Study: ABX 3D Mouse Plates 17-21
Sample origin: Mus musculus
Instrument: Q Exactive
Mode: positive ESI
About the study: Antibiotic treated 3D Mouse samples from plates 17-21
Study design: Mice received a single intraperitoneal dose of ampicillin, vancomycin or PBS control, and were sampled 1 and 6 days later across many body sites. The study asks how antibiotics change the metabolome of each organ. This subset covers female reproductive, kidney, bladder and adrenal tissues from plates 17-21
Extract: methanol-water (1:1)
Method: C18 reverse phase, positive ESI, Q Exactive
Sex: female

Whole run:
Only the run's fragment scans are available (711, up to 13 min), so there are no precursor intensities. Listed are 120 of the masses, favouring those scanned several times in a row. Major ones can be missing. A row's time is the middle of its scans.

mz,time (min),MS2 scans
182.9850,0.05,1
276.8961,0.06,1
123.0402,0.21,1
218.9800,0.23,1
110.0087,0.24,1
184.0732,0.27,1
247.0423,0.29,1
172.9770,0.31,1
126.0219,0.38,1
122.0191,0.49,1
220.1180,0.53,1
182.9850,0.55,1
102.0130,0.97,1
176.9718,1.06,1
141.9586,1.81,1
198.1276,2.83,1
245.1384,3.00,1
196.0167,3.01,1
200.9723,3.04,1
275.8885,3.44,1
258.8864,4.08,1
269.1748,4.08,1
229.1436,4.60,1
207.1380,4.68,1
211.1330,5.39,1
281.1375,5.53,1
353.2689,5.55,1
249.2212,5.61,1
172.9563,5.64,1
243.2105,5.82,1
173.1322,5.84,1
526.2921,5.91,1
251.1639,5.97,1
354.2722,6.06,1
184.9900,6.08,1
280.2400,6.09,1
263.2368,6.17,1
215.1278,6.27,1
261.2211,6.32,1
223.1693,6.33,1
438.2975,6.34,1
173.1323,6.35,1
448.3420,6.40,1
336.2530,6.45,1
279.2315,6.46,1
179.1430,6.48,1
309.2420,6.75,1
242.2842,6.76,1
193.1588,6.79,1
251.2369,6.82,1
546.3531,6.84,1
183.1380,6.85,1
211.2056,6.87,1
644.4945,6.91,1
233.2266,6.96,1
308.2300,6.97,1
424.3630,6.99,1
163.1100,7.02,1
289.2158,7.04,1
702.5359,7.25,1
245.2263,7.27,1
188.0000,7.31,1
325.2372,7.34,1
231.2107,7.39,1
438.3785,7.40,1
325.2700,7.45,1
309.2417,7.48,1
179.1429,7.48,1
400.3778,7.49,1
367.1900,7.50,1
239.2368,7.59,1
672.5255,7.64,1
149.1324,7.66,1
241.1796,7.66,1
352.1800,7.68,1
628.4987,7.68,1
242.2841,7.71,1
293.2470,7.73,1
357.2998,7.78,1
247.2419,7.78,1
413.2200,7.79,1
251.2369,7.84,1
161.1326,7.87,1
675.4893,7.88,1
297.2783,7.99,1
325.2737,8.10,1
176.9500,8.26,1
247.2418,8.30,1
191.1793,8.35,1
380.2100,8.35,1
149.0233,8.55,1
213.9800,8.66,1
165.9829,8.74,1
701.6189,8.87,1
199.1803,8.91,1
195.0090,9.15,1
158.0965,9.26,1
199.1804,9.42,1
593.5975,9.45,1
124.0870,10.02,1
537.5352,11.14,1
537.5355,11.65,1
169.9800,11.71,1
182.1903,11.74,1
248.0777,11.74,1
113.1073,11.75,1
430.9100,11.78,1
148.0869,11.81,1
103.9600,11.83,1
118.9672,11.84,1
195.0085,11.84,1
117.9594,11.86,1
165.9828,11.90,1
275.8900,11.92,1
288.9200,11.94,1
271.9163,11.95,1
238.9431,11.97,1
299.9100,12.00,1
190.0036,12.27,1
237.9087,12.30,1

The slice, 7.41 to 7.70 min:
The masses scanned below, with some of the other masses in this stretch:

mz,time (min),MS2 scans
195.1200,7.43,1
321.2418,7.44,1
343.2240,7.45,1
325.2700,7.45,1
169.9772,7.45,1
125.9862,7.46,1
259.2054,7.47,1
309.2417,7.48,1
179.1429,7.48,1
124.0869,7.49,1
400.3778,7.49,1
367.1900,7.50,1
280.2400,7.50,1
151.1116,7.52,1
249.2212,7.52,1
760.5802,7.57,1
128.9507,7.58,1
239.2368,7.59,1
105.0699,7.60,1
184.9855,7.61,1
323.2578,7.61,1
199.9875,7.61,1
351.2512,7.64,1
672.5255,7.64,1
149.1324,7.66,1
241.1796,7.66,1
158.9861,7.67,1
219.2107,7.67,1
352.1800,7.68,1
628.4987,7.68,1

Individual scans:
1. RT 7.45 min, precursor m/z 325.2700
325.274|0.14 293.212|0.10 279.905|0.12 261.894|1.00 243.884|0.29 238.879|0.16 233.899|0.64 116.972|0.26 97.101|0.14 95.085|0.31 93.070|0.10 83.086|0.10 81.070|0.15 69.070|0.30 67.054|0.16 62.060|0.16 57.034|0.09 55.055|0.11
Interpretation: Fragments with one fitting formula: 97.101 C7H13+, 95.085 C7H11+, 93.070 C7H9+, 83.086 C6H11+, 81.070 C6H9+, 69.070 C5H9+, 67.054 C5H7+, 62.060 C2H8NO+, 57.034 C3H5O+.

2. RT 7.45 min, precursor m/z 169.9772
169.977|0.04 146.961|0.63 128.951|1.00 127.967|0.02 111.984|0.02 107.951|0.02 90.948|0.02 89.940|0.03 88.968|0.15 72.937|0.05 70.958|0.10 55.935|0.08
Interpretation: Likely inorganic or metal-containing ion. (p = 0.80)

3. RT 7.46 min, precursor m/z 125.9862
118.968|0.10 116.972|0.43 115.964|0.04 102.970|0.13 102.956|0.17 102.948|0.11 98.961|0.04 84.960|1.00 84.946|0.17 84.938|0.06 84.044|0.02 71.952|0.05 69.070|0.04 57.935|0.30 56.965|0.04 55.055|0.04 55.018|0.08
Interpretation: Likely inorganic or metal-containing ion. (p = 0.80)

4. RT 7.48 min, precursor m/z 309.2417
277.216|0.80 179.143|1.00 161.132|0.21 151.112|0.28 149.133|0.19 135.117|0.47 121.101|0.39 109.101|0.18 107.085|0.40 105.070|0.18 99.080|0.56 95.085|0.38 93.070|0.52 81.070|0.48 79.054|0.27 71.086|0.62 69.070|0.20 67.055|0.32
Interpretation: Tentatively the lipid FA 18:3;O methyl ester (C19H32O3, [M+H]+). (p = 0.65).
Peaks: 67.055 C5H7+ | 69.070 C5H9+ | 71.086 C5H11+ | 79.054 C6H7+ | 81.070 C6H9+ | 93.070 C7H9+ | 95.085 C7H11+ | 99.080 C6H11O+ | 105.070 C8H9+ | 107.085 C8H11+ | 109.101 C8H13+ | 121.101 C9H13+ | 135.117 C10H15+ | 149.133 C11H17+ | 151.112 C10H15O+ | 161.132 C12H17+ | 179.143 C12H19O+ | 277.216 C18H29O2+

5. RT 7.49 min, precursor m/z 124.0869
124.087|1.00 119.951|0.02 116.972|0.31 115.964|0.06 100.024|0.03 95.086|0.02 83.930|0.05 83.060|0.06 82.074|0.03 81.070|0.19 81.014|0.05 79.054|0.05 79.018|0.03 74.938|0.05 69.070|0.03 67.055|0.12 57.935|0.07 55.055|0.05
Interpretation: C6H10N3+; most likely C6H9N3 as [M+H]+. No structure assigned.

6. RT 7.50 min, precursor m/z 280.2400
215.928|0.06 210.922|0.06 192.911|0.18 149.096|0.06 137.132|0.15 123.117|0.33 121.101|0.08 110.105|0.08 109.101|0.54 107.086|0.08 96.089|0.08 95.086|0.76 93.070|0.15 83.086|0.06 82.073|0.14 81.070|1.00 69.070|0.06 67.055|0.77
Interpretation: Ion formula C16H35KN+; adduct and structure open. This ion alone may not settle the call.

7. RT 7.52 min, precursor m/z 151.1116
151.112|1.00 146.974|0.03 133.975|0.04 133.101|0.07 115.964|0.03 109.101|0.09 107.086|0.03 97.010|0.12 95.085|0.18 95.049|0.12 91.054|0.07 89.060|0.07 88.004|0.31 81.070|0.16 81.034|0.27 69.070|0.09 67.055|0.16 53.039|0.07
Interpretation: Ion formula C10H15O+; adduct and structure open. (p = 1.00).
Peaks: 53.039 C4H5+ | 67.055 C5H7+ | 69.070 C5H9+ | 81.034 C5H5O+ | 81.070 C6H9+ | 91.054 C7H7+ | 95.049 C6H7O+ | 95.085 C7H11+ | 107.086 C8H11+ | 109.101 C8H13+ | 133.101 C10H13+ | 151.112 C10H15O+ precursor
Candidates for C10H16O2 [M+H-H2O]+, with the chance of each: (5-pentylfuran-2-yl)methanol, CCCCCc1ccc(CO)o1: 5% | none of these: 95%

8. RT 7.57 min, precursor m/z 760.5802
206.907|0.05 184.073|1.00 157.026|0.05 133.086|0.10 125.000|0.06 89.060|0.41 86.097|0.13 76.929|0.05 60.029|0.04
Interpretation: Fragments with one fitting formula: 133.086 C6H13O3+, 89.060 C4H9O2+, 86.097 C5H12N+. Possible markers: 89.060 (polyethylene glycol unit).

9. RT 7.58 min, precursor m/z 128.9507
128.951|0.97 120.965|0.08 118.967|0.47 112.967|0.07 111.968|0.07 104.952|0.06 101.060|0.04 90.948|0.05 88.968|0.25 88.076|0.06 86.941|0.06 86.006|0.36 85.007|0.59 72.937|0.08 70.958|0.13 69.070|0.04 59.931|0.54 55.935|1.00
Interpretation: Likely inorganic or metal-containing ion. (p = 0.80)

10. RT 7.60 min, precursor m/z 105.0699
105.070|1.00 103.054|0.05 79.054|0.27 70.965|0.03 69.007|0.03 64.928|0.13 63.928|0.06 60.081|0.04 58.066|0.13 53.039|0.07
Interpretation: Ion formula C8H9+; adduct and structure open.

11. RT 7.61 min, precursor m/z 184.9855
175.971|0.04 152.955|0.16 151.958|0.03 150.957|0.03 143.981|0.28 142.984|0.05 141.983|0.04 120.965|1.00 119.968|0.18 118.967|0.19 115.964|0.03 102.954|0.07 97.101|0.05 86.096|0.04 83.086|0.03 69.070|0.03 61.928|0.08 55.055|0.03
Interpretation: Likely inorganic or metal-containing ion. (p = 0.80)

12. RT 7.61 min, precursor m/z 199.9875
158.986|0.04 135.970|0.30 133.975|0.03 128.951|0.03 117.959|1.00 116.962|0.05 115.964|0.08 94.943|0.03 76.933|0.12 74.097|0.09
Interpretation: Likely inorganic or metal-containing ion. (p = 0.80)

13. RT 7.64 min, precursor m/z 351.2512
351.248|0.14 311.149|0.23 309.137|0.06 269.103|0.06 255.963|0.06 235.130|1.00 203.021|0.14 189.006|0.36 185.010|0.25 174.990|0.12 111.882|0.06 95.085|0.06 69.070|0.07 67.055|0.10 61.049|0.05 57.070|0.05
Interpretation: Fragments with one fitting formula: 95.085 C7H11+, 67.055 C5H7+.

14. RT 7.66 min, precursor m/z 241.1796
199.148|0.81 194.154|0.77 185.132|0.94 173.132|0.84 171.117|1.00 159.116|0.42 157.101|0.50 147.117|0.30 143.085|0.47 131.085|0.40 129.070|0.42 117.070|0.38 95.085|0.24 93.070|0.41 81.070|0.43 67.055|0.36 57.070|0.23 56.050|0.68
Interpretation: Ion formula probably C14H25O3+. (p = 0.85).
Peaks: 57.070 C4H9+ | 67.055 C5H7+ | 81.070 C6H9+ | 93.070 C7H9+ | 95.085 C7H11+ | 117.070 C9H9+ | 129.070 C10H9+ | 131.085 C10H11+ | 143.085 C11H11+ | 147.117 C11H15+ | 157.101 C12H13+ | 159.116 C12H15+ | 171.117 C13H15+ | 173.132 C13H17+

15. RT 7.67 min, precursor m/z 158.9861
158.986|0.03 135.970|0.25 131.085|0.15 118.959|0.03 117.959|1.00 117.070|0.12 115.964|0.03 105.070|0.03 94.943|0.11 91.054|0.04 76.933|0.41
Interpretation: Likely inorganic or metal-containing ion. (p = 0.80)

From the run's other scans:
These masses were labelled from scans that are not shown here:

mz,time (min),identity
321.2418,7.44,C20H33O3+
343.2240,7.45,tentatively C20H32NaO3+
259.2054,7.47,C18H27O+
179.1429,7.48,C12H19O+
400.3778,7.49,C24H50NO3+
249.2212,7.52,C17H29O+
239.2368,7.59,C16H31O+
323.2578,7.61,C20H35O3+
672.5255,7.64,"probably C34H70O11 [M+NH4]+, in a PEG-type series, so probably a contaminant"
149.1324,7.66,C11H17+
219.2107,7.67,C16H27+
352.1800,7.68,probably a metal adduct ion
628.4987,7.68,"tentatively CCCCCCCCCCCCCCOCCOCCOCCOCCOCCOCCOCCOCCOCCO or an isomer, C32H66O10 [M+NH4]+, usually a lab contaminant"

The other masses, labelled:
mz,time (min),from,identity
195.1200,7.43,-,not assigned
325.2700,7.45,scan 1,not assigned
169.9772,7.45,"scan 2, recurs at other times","probably an inorganic or metal-containing ion (perhaps background, or a peak's tail)"
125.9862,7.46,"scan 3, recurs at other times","probably an inorganic or metal-containing ion (perhaps background, or a peak's tail)"
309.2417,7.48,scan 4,"tentatively FA 18:3;O methyl ester, C19H32O3 [M+H]+"
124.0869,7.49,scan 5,probably C6H9N3 [M+H]+
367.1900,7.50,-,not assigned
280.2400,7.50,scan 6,probably C16H35KN+
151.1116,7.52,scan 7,C10H15O+
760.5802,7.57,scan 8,not assigned
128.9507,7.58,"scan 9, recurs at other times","probably an inorganic or metal-containing ion (perhaps background, or a peak's tail)"
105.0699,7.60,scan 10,probably C8H9+
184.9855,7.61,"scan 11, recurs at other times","probably an inorganic or metal-containing ion (perhaps background, or a peak's tail)"
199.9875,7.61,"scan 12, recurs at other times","probably an inorganic or metal-containing ion (perhaps background, or a peak's tail)"
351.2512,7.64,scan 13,not assigned
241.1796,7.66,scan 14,tentatively C14H25O3+
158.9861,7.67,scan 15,probably an inorganic or metal-containing ion